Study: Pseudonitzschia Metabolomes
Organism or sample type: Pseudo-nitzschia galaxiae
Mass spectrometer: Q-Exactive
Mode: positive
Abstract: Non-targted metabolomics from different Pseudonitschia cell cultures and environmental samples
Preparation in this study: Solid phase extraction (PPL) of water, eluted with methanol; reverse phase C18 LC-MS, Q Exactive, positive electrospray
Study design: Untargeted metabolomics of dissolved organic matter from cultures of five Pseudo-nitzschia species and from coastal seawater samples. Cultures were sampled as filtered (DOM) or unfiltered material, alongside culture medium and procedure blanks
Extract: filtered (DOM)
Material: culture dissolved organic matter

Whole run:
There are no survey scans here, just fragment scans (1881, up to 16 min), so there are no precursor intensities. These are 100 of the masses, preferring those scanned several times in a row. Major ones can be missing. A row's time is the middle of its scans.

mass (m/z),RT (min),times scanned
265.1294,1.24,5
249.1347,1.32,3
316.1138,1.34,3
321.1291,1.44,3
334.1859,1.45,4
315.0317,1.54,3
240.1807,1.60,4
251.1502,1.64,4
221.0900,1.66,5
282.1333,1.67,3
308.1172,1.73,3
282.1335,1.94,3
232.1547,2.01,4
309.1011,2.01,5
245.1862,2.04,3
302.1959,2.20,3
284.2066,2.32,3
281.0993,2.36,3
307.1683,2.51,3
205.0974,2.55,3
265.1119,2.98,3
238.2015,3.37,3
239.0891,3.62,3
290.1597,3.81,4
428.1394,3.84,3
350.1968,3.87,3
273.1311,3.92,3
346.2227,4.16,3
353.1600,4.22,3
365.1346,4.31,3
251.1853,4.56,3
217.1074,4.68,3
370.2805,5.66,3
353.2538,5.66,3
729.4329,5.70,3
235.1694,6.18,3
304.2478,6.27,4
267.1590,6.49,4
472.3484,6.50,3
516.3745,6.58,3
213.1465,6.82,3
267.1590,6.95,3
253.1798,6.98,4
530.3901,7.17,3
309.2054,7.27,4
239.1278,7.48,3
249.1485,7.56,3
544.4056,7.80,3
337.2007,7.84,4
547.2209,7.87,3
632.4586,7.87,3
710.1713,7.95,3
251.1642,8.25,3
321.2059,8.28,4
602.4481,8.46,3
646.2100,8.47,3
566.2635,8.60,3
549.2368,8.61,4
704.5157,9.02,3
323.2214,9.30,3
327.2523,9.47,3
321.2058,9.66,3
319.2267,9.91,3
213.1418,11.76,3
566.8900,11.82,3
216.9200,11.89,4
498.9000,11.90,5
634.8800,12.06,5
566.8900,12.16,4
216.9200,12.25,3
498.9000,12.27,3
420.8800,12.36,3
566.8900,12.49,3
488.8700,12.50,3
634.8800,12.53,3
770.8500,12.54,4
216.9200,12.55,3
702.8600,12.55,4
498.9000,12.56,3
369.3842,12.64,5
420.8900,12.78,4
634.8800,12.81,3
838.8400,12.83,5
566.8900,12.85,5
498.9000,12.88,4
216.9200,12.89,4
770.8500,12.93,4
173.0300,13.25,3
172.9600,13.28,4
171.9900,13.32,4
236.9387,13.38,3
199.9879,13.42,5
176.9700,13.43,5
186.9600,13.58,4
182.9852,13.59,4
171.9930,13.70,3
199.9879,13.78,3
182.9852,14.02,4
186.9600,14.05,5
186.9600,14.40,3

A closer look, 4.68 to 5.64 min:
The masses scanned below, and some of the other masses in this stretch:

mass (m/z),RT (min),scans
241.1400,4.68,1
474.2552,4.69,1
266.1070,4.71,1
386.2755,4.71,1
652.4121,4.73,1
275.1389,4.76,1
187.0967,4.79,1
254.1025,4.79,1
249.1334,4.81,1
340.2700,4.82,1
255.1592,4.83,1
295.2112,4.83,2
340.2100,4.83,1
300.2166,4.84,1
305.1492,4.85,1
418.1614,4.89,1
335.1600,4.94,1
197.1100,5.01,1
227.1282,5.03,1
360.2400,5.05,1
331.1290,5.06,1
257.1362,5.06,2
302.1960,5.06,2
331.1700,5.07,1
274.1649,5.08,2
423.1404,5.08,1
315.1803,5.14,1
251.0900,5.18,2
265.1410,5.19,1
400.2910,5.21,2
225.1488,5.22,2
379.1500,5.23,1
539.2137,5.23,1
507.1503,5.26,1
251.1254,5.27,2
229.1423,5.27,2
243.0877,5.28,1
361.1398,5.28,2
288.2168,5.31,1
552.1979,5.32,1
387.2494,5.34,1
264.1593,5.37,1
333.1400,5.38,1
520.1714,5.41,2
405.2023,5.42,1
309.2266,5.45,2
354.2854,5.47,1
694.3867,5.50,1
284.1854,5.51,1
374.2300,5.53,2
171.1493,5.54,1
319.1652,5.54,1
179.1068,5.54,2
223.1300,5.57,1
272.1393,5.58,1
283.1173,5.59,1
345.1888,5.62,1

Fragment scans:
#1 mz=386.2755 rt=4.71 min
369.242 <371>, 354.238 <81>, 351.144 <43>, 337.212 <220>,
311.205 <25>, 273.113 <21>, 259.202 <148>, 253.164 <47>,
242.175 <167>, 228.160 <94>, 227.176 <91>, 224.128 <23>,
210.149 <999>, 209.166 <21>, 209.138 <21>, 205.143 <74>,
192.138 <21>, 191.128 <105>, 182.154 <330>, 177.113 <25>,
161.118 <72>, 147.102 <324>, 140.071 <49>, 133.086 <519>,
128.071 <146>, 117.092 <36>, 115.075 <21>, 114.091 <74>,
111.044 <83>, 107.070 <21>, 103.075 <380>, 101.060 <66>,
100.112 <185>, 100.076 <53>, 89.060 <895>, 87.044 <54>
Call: Composition C17H40NO8+; not identified further. (p = 0.95).
Peaks: 253.164 = C11H25O6+ (loss of C6H15NO2) | 210.149 = C12H20NO2+ | 205.143 = C10H21O4+ | 191.128 = C9H19O4+ | 182.154 = C11H20NO+ | 161.118 = C8H17O3+ | 147.102 = C7H15O3+ | 133.086 = C6H13O3+ | 111.044 = C6H7O2+ | 103.075 = C5H11O2+ | 101.060 = C5H9O2+ | 89.060 = C4H9O2+ | 87.044 = C4H7O2+

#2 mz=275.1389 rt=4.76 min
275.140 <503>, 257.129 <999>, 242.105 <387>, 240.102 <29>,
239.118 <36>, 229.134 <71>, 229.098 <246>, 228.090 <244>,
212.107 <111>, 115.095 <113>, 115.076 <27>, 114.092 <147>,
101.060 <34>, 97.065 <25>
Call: Ion C15H19N2O3+, likely [M+H]+ of C15H18N2O3; structure open. (p = 0.93).
Peaks: 275.140 = precursor | 257.129 = C15H17N2O2+ (loss of H2O) | 242.105 = C14H14N2O2+• | 229.134 = C14H17N2O+ (loss of CH2O2) | 229.098 = C13H13N2O2+ (loss of C2H6O) | 228.090 = C13H12N2O2+• | 212.107 = C14H14NO+ (loss of CH5NO2) | 114.092 = C6H12NO+ (loss of C9H7NO2)

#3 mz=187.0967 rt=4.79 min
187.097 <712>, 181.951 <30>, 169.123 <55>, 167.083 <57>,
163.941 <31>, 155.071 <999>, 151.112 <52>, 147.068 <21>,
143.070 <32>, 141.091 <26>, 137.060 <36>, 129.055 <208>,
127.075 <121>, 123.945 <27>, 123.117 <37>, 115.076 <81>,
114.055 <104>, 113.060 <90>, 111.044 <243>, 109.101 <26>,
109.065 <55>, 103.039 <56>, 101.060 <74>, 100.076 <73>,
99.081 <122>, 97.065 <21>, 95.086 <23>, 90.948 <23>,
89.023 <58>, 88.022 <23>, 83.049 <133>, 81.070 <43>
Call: Composition C9H15O4+; not identified further. (p = 0.99).
Peaks: 187.097 = precursor | 155.071 = C8H11O3+ (loss of CH4O) | 129.055 = C6H9O3+ (loss of C3H6O) | 127.075 = C7H11O2+ (loss of C2H4O2) | 115.076 = C6H11O2+ (loss of C3H4O2) | 113.060 = C6H9O2+ (loss of C3H6O2) | 111.044 = C6H7O2+ (loss of C3H8O2) | 109.065 = C7H9O+ (loss of C2H6O3) | 103.039 = C4H7O3+ (loss of C5H8O) | 101.060 = C5H9O2+ (loss of C4H6O2) | 99.081 = C6H11O+ (loss of C3H4O3) | 89.023 = C3H5O3+ (loss of C6H10O) | 83.049 = C5H7O+ (loss of C4H8O3) | 81.070 = C6H9+ (loss of C3H6O4)

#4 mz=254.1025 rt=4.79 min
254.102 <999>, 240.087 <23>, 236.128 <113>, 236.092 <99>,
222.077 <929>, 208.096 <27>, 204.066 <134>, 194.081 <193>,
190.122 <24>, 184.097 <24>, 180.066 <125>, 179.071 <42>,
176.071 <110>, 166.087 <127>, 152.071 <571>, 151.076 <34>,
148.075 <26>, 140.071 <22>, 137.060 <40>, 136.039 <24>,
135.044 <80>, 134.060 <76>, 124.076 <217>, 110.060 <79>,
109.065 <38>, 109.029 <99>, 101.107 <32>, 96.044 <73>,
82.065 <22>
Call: Composition C12H16NO5+; not identified further. (p = 1.00).
Peaks: 254.102 = precursor | 236.092 = C12H14NO4+ (loss of H2O) | 222.077 = C11H12NO4+ (loss of CH4O) | 204.066 = C11H10NO3+ | 194.081 = C10H12NO3+ (loss of C2H4O2) | 180.066 = C9H10NO3+ (loss of C3H6O2) | 179.071 = C10H11O3+ (loss of C2H5NO2) | 176.071 = C10H10NO2+ (loss of C2H6O3) | 166.087 = C9H12NO2+ (loss of C3H4O3) | 152.071 = C8H10NO2+ (loss of C4H6O3) | 137.060 = C8H9O2+ (loss of C4H7NO3) | 135.044 = C8H7O2+ (loss of C4H9NO3) | 134.060 = C8H8NO+ (loss of C4H8O4) | 124.076 = C7H10NO+ (loss of C5H6O4) | 110.060 = C6H8NO+ (loss of C6H8O4) | 109.065 = C7H9O+ (loss of C5H7NO4) | 109.029 = C6H5O2+ (loss of C6H11NO3) | 96.044 = C5H6NO+ (loss of C7H10O4)

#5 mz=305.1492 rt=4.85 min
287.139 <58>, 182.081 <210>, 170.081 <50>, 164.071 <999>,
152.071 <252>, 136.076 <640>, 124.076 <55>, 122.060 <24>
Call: Composition C16H21N2O4+; not identified further. (p = 1.00).
Peaks: 287.139 = C16H19N2O3+ (loss of H2O) | 182.081 = C9H12NO3+ (loss of C7H9NO) | 170.081 = C8H12NO3+ (loss of C8H9NO) | 164.071 = C9H10NO2+ (loss of C7H11NO2) | 152.071 = C8H10NO2+ (loss of C8H11NO2) | 136.076 = C8H10NO+ (loss of C8H11NO3) | 124.076 = C7H10NO+ (loss of C9H11NO3)

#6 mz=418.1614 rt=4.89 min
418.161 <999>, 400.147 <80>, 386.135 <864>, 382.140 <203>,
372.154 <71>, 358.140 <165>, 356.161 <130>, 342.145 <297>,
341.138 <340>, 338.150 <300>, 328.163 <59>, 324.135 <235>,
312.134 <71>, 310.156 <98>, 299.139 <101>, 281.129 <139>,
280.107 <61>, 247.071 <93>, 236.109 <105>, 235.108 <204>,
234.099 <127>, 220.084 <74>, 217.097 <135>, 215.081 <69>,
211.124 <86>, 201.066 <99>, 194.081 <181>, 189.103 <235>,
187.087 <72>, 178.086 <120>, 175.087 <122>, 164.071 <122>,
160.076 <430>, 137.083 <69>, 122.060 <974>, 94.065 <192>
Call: Ion C20H24N3O7+, likely [M+H]+ of C20H23N3O7; structure open. (p = 0.83).
Peaks: 418.161 = precursor | 386.135 = C19H20N3O6+ (loss of CH4O) | 382.140 = C20H20N3O5+ (loss of 2 H2O) | 358.140 = C18H20N3O5+ (loss of C2H4O2) | 356.161 = C19H22N3O4+ (loss of CH2O3) | 342.145 = C18H20N3O4+ (loss of C2H4O3) | 338.150 = C19H20N3O3+ (loss of CH4O4) | 324.135 = C18H18N3O3+ (loss of C2H6O4) | 312.134 = C17H18N3O3+ (loss of C3H6O4) | 310.156 = C18H20N3O2+ (loss of C2H4O5) | 299.139 = C17H19N2O3+ (loss of C3H5NO4) | 281.129 = C17H17N2O2+ (loss of C3H7NO5) | 247.071 = C12H11N2O4+ (loss of C8H13NO3) | 235.108 = C12H15N2O3+ (loss of C8H9NO4) | 234.099 = C12H14N2O3+• | 217.097 = C12H13N2O2+ | 215.081 = C12H11N2O2+ | 201.066 = C11H9N2O2+ | 194.081 = C10H12NO3+ | 189.103 = C11H13N2O+ | 187.087 = C11H11N2O+ | 178.086 = C10H12NO2+ | 175.087 = C10H11N2O+ | 164.071 = C9H10NO2+ | 160.076 = C10H10NO+ | 122.060 = C7H8NO+ | 94.065 = C6H8N+

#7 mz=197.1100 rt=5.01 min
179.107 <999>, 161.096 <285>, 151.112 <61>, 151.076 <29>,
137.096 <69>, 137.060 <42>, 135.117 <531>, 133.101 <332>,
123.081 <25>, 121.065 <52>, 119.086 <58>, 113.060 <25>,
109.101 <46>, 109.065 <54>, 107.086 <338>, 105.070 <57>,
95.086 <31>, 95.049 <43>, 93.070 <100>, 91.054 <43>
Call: Small ions: 135.117 C10H15+, 133.101 C10H13+, 119.086 C9H11+, 107.086 C8H11+, 105.070 C8H9+, 93.070 C7H9+. No confident formula. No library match.

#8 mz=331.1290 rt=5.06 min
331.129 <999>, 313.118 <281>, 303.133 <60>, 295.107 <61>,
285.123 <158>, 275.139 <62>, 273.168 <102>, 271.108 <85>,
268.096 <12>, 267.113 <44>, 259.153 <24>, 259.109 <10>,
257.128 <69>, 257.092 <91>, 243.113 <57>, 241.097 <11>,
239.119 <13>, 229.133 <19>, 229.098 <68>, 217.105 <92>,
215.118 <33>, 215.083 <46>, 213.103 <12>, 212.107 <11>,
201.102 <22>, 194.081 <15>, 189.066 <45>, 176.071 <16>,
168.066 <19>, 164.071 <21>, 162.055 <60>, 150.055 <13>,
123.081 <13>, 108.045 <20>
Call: Composition C17H19N2O5+; not identified further. (p = 0.99).
Peaks: 331.129 = precursor | 313.118 = C17H17N2O4+ (loss of H2O) | 303.133 = C16H19N2O4+ (loss of CO) | 295.107 = C17H15N2O3+ (loss of 2 H2O) | 285.123 = C16H17N2O3+ (loss of CH2O2) | 275.139 = C15H19N2O3+ (loss of C2O2) | 271.108 = C15H15N2O3+ (loss of C2H4O2) | 268.096 = C16H14NO3+ (loss of CH5NO2) | 267.113 = C16H15N2O2+ (loss of CH2O2 + H2O) | 257.128 = C15H17N2O2+ (loss of C2H2O3) | 257.092 = C14H13N2O3+ (loss of C3H6O2) | 243.113 = C14H15N2O2+ (loss of C3H4O3) | 239.119 = C15H15N2O+ (loss of C2H4O4) | 229.133 = C14H17N2O+ (loss of C3H2O4) | 229.098 = C13H13N2O2+ (loss of C4H6O3) | 215.118 = C13H15N2O+ (loss of C4H4O4) | 215.083 = C12H11N2O2+ (loss of C5H8O3) | 213.103 = C13H13N2O+ (loss of C4H6O4) | 212.107 = C14H14NO+ (loss of C3H5NO4) | 201.102 = C12H13N2O+ (loss of C5H6O4) | 194.081 = C10H12NO3+ (loss of C7H7NO2) | 189.066 = C10H9N2O2+ (loss of C7H10O3) | 176.071 = C10H10NO2+ (loss of C7H9NO3) | 168.066 = C8H10NO3+ (loss of C9H9NO2) | 164.071 = C9H10NO2+ (loss of C8H9NO3) | 162.055 = C9H8NO2+ (loss of C8H11NO3) | 150.055 = C8H8NO2+ (loss of C9H11NO3) | 123.081 = C8H11O+ | 108.045 = C6H6NO+

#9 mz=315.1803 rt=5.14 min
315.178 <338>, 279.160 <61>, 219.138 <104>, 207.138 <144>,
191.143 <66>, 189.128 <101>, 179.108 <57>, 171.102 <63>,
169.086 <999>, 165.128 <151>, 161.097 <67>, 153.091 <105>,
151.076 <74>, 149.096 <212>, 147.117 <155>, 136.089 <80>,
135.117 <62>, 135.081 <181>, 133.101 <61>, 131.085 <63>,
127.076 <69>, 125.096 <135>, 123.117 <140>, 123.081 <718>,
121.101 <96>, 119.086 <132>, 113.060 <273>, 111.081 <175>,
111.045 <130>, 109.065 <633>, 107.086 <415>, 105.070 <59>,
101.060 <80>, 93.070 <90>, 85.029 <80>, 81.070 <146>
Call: Composition C16H27O6+; not identified further. (p = 0.91).
Peaks: 315.178 = precursor | 279.160 = C16H23O4+ (loss of 2 H2O) | 219.138 = C14H19O2+ | 207.138 = C13H19O2+ (loss of C3H8O4) | 191.143 = C13H19O+ (loss of C3H8O5) | 189.128 = C13H17O+ | 171.102 = C9H15O3+ (loss of C7H12O3) | 169.086 = C9H13O3+ (loss of C7H14O3) | 165.128 = C11H17O+ (loss of C5H10O5) | 161.097 = C11H13O+ | 153.091 = C9H13O2+ (loss of C7H14O4) | 151.076 = C9H11O2+ (loss of C7H16O4) | 149.096 = C10H13O+ (loss of C6H14O5) | 147.117 = C11H15+ (loss of C5H12O6) | 135.117 = C10H15+ (loss of C6H12O6) | 135.081 = C9H11O+ (loss of C7H16O5) | 133.101 = C10H13+ (loss of C6H14O6) | 131.085 = C10H11+ | 127.076 = C7H11O2+ (loss of C9H16O4) | 125.096 = C8H13O+ (loss of C8H14O5) | 123.117 = C9H15+ (loss of C7H12O6) | 123.081 = C8H11O+ (loss of C8H16O5) | 121.101 = C9H13+ (loss of C7H14O6) | 119.086 = C9H11+ (loss of C7H16O6) | 113.060 = C6H9O2+ | 111.081 = C7H11O+ | 111.045 = C6H7O2+ | 109.065 = C7H9O+ | 107.086 = C8H11+ | 105.070 = C8H9+ | 101.060 = C5H9O2+ | 93.070 = C7H9+ | 85.029 = C4H5O2+ | 81.070 = C6H9+

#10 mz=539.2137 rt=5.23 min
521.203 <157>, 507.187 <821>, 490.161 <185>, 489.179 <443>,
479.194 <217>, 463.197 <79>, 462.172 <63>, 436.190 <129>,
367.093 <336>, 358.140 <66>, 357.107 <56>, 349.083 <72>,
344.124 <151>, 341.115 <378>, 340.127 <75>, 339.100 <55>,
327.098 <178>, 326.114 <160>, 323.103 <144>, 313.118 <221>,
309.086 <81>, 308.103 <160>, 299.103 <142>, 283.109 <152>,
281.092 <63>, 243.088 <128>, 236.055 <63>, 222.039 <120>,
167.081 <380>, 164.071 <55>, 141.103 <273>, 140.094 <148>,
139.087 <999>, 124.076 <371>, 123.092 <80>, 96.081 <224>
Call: Ion C27H31N4O8+, likely [M+H]+ of C27H30N4O8; structure open. (p = 0.75).
Peaks: 521.203 = C27H29N4O7+ (loss of H2O) | 507.187 = C26H27N4O7+ (loss of CH4O) | 490.161 = C26H24N3O7+ | 489.179 = C26H25N4O6+ | 479.194 = C25H27N4O6+ (loss of C2H4O2) | 463.197 = C25H27N4O5+ (loss of C2H4O3) | 367.093 = C19H15N2O6+ (loss of C8H16N2O2) | 358.140 = C18H20N3O5+ (loss of C9H11NO3) | 349.083 = C19H13N2O5+ (loss of C8H18N2O3) | 344.124 = C17H18N3O5+ (loss of C10H13NO3) | 341.115 = C21H15N3O2+• | 327.098 = C17H15N2O5+ | 326.114 = C17H16N3O4+ | 323.103 = C18H15N2O4+ | 313.118 = C17H17N2O4+ | 308.103 = C17H14N3O3+ | 299.103 = C16H15N2O4+ | 283.109 = C16H15N2O3+ | 281.092 = C16H13N2O3+ | 243.088 = C12H11N4O2+ | 236.055 = C11H10NO5+ | 222.039 = C10H8NO5+ | 167.081 = C8H11N2O2+ | 164.071 = C9H10NO2+ | 141.103 = C7H13N2O+ | 139.087 = C7H11N2O+ | 124.076 = C7H10NO+ | 123.092 = C7H11N2+ | 96.081 = C6H10N+

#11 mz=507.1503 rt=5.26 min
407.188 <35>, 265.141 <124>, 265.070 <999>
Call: [2M+Na]+ of C12H10N4O2; probably lumichrome, Cc1cc2nc3[nH]c(=O)[nH]c(=O)c3nc2cc1C or a near isomer. This ion alone may not settle the call. (p = 0.83).
Peaks: 265.070 = C12H10N4NaO2+

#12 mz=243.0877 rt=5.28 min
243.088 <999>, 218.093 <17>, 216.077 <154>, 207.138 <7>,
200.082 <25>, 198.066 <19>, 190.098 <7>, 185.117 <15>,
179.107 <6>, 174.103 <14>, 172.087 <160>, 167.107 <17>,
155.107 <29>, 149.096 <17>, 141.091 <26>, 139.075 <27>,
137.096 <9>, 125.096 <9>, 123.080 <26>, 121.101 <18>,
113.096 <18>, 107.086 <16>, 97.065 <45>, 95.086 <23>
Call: Elutes with scan 11, and the two masses fit one molecule, C12H10N4O2, as [2M+Na]+ there and [M+H]+ here. [M+H]+ of C12H10N4O2; probably lumichrome, Cc1cc2nc3[nH]c(=O)[nH]c(=O)c3nc2cc1C or a near isomer. (p = 0.84).
Peaks: 243.088 = precursor | 216.077 = C11H10N3O2+ (loss of HCN) | 200.082 = C11H10N3O+ (loss of HNCO) | 198.066 = C11H8N3O+ (loss of CH3NO) | 172.087 = C10H10N3+ (loss of C2HNO2)

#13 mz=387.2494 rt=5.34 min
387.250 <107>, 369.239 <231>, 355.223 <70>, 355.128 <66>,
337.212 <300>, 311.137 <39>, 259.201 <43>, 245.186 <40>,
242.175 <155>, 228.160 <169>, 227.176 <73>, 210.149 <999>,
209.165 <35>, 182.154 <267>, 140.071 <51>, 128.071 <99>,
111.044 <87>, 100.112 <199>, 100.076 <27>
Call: Ion C19H35N2O6+, likely [M+H]+ of C19H34N2O6; structure open. (p = 1.00).
Peaks: 387.250 = precursor | 369.239 = C19H33N2O5+ (loss of H2O) | 355.223 = C18H31N2O5+ (loss of CH4O) | 337.212 = C18H29N2O4+ | 259.201 = C13H27N2O3+ (loss of C6H8O3) | 245.186 = C12H25N2O3+ (loss of C7H10O3) | 242.175 = C13H24NO3+ (loss of C6H11NO3) | 228.160 = C12H22NO3+ (loss of C7H13NO3) | 227.176 = C12H23N2O2+ (loss of C7H12O4) | 210.149 = C12H20NO2+ (loss of C7H15NO4) | 182.154 = C11H20NO+ | 140.071 = C7H10NO2+ | 128.071 = C6H10NO2+ | 111.044 = C6H7O2+ | 100.112 = C6H14N+

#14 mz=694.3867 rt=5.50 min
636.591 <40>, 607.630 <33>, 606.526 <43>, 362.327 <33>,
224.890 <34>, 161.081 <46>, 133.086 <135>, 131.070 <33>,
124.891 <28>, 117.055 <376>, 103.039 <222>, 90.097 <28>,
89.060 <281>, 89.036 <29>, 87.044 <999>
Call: Tentatively COC(=O)COCCOCCOCCOCCOCCOCCOCCOCCOCCOCCOCCOCCOCC(=O)O (C29H56O17, [M+NH4]+). (p = 0.58). Class: Carboxylic acids and derivatives.
Chance of each structure for C29H56O17 [M+NH4]+: COC(=O)COCCOCCOCCOCCOCCOCCOCCOCCOCCOCCOCCOCCOCC(=O)O: 0.58 | other: 0.42
Peaks: 161.081 = C7H13O4+ | 133.086 = C6H13O3+ | 117.055 = C5H9O3+ | 103.039 = C4H7O3+ | 89.060 = C4H9O2+ | 87.044 = C4H7O2+

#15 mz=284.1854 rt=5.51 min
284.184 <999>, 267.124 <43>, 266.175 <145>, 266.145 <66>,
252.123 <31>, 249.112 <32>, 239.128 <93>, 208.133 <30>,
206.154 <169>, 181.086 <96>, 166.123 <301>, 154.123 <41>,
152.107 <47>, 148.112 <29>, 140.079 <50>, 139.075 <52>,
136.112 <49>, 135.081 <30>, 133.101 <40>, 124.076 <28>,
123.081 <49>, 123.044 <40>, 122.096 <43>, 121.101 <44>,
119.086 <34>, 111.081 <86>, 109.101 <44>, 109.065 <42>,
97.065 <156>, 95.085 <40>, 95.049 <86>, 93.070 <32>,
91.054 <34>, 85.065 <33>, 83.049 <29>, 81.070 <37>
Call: Tentative composition C15H26NO4+. This ion alone may not settle the call. (p = 0.70).
Peaks: 284.184 = precursor | 266.175 = C15H24NO3+ (loss of H2O) | 239.128 = C13H19O4+ (loss of C2H7N) | 208.133 = C12H18NO2+ (loss of C3H8O2) | 206.154 = C13H20NO+ (loss of C2H6O3) | 181.086 = C10H13O3+ (loss of C5H13NO) | 166.123 = C10H16NO+ (loss of C5H10O3) | 154.123 = C9H16NO+ (loss of C6H10O3) | 152.107 = C9H14NO+ (loss of C6H12O3) | 139.075 = C8H11O2+ (loss of C7H15NO2) | 135.081 = C9H11O+ (loss of C6H15NO3) | 133.101 = C10H13+ (loss of C5H13NO4) | 123.081 = C8H11O+ (loss of C7H15NO3) | 123.044 = C7H7O2+ (loss of C8H19NO2) | 121.101 = C9H13+ (loss of C6H13NO4) | 119.086 = C9H11+ (loss of C6H15NO4) | 111.081 = C7H11O+ (loss of C8H15NO3) | 109.101 = C8H13+ (loss of C7H13NO4) | 109.065 = C7H9O+ (loss of C8H17NO3) | 97.065 = C6H9O+ (loss of C9H17NO3) | 95.085 = C7H11+ (loss of C8H15NO4) | 95.049 = C6H7O+ (loss of C9H19NO3) | 93.070 = C7H9+ (loss of C8H17NO4) | 91.054 = C7H7+ (loss of C8H19NO4) | 85.065 = C5H9O+ (loss of C10H17NO3) | 83.049 = C5H7O+ | 81.070 = C6H9+

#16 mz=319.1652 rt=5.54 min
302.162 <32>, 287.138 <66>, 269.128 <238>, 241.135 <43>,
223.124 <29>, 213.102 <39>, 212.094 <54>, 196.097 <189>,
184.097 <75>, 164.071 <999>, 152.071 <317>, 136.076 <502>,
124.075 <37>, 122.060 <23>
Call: Ion C17H23N2O4+, likely [M+H]+ of C17H22N2O4; structure open. (p = 0.91).
Peaks: 287.138 = C16H19N2O3+ (loss of CH4O) | 269.128 = C16H17N2O2+ | 241.135 = C15H17N2O+ (loss of C2H6O3) | 196.097 = C10H14NO3+ (loss of C7H9NO) | 184.097 = C9H14NO3+ (loss of C8H9NO) | 164.071 = C9H10NO2+ (loss of C8H13NO2) | 152.071 = C8H10NO2+ (loss of C9H13NO2) | 136.076 = C8H10NO+ (loss of C9H13NO3)

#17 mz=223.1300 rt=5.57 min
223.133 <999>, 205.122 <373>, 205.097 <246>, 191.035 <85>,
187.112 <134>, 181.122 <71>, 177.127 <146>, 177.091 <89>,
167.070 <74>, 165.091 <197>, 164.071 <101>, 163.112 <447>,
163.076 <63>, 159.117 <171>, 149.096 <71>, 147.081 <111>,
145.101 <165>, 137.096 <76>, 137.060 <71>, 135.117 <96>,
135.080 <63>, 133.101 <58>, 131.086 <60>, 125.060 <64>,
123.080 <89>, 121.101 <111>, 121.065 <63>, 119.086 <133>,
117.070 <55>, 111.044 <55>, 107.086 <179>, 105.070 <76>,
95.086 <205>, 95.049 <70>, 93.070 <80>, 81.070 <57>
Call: Small ions: 149.096 C10H13O+, 95.086 C7H11+, 81.070 C6H9+. No confident formula. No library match.

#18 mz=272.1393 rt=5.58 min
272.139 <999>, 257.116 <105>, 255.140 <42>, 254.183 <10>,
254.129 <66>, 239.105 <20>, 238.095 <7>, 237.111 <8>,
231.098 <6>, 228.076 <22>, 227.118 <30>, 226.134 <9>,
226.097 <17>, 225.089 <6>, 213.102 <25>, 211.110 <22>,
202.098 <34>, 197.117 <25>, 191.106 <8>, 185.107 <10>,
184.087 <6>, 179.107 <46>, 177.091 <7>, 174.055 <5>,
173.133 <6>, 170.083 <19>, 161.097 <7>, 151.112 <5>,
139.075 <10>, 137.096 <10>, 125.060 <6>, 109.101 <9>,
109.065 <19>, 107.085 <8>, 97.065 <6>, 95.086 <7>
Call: Tentative composition C15H18N3O2+. (p = 0.65).
Peaks: 272.139 = precursor | 257.116 = C14H15N3O2+• | 254.129 = C15H16N3O+ (loss of H2O) | 239.105 = C14H13N3O+• | 228.076 = C12H10N3O2+ (loss of C3H8) | 227.118 = C14H15N2O+ (loss of CH3NO) | 226.134 = C14H16N3+ (loss of CH2O2) | 226.097 = C13H12N3O+ (loss of C2H6O) | 213.102 = C13H13N2O+ (loss of C2H5NO) | 211.110 = C13H13N3+• | 202.098 = C11H12N3O+ (loss of C4H6O) | 191.106 = C12H15O2+ (loss of C3H3N3) | 185.107 = C12H13N2+ (loss of C3H5NO2) | 184.087 = C11H10N3+ (loss of C4H8O2) | 179.107 = C11H15O2+ (loss of C4H3N3) | 177.091 = C11H13O2+ (loss of C4H5N3) | 174.055 = C10H8NO2+ (loss of C5H10N2) | 173.133 = C13H17+ (loss of C2HN3O2) | 170.083 = C11H10N2+• | 161.097 = C11H13O+ (loss of C4H5N3O) | 151.112 = C10H15O+ (loss of C5H3N3O) | 139.075 = C8H11O2+ (loss of C7H7N3) | 137.096 = C9H13O+ (loss of C6H5N3O) | 125.060 = C7H9O2+ (loss of C8H9N3) | 109.101 = C8H13+ (loss of C7H5N3O2) | 109.065 = C7H9O+ (loss of C8H9N3O) | 107.085 = C8H11+ (loss of C7H7N3O2) | 97.065 = C6H9O+ (loss of C9H9N3O) | 95.086 = C7H11+ (loss of C8H7N3O2)

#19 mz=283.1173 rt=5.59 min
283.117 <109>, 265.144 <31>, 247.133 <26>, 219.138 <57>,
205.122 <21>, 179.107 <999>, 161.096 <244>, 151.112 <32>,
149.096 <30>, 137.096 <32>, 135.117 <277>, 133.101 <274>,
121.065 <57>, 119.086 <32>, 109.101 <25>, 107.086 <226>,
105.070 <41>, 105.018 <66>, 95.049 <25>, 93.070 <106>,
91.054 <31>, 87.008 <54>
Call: Ion C14H19O6+, likely [M+H]+ of C14H18O6; structure open. (p = 0.84).
Peaks: 283.117 = precursor | 179.107 = C11H15O2+ (loss of C3H4O4) | 161.096 = C11H13O+ (loss of C3H6O5) | 135.117 = C10H15+ (loss of C4H4O6) | 133.101 = C10H13+ (loss of C4H6O6) | 121.065 = C8H9O+ (loss of C6H10O5) | 107.086 = C8H11+ (loss of C6H8O6) | 105.070 = C8H9+ (loss of C6H10O6) | 105.018 = C3H5O4+ (loss of C11H14O2) | 93.070 = C7H9+ (loss of C7H10O6) | 87.008 = C3H3O3+ (loss of C11H16O3)

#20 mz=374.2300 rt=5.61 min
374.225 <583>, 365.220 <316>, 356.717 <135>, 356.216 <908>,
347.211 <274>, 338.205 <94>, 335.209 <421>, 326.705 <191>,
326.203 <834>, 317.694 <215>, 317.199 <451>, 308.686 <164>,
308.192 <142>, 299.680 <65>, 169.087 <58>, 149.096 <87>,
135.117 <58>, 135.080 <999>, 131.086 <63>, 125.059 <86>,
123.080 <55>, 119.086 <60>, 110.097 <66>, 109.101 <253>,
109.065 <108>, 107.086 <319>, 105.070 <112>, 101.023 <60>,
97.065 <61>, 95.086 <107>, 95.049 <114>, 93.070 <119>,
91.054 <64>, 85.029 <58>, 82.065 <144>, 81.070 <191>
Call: Small ions: 169.087 C9H13O3+, 149.096 C10H13O+, 135.117 C10H15+, 135.080 C9H11O+, 131.086 C10H11+, 123.080 C8H11O+, 119.086 C9H11+, 110.097 C7H12N+, 109.101 C8H13+, 109.065 C7H9O+, 107.086 C8H11+, 105.070 C8H9+, 101.023 C4H5O3+, 97.065 C6H9O+, 95.086 C7H11+, 95.049 C6H7O+, 93.070 C7H9+, 91.054 C7H7+, 85.029 C4H5O2+, 82.065 C5H8N+, 81.070 C6H9+. No confident formula. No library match.

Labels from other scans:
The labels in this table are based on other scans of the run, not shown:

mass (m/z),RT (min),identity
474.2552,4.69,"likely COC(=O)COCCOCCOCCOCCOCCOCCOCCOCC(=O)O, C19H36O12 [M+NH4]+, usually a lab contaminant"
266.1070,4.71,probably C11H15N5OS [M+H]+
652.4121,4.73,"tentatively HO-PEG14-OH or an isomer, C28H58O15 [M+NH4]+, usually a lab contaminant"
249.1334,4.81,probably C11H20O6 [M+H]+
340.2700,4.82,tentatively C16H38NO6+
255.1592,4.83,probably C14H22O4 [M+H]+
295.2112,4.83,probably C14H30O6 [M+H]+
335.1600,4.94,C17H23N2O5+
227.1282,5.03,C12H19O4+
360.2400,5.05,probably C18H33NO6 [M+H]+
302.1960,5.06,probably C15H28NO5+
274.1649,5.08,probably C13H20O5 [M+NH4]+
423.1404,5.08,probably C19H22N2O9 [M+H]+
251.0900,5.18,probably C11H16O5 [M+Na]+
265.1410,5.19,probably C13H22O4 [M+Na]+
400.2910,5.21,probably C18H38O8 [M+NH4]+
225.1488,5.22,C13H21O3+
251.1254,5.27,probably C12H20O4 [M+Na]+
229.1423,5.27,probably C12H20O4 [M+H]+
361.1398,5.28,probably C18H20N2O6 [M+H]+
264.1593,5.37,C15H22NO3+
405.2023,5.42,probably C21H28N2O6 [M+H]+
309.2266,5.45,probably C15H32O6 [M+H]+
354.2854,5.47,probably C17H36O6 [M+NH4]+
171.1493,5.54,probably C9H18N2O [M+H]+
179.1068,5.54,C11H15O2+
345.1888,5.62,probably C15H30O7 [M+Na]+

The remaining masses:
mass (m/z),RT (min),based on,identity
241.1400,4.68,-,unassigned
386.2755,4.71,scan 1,C17H40NO8+
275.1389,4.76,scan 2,probably C15H18N2O3 [M+H]+
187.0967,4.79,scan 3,C9H15O4+
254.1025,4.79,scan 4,C12H16NO5+
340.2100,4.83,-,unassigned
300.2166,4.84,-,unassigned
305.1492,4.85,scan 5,C16H21N2O4+
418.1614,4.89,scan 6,probably C20H23N3O7 [M+H]+
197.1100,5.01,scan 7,unassigned
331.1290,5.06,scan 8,C17H19N2O5+
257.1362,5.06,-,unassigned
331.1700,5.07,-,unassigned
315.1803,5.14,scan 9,C16H27O6+
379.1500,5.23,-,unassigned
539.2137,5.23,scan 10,probably C27H30N4O8 [M+H]+
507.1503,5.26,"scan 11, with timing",probably [2M+Na]+ of the molecule that gives 243.0877 (likely lumichrome or an isomer)
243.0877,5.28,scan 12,"likely lumichrome or an isomer, C12H10N4O2 [M+H]+"
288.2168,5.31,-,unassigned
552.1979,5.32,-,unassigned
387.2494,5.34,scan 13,probably C19H34N2O6 [M+H]+
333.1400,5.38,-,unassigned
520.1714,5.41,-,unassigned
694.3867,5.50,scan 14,"tentatively COC(=O)COCCOCCOCCOCCOCCOCCOCCOCCOCCOCCOCCOCCOCC(=O)O, C29H56O17 [M+NH4]+, usually a lab contaminant"
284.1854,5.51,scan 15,tentatively C15H26NO4+
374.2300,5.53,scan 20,unassigned
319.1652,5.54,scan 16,probably C17H22N2O4 [M+H]+
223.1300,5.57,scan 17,unassigned
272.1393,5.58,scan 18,tentatively C15H18N3O2+
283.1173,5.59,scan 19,probably C14H18O6 [M+H]+

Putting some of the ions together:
- At 5.28 min, 2 masses probably come from one molecule, likely lumichrome or an isomer (C12H10N4O2): 243.0877 [M+H]+ and 507.1503 [2M+Na]+.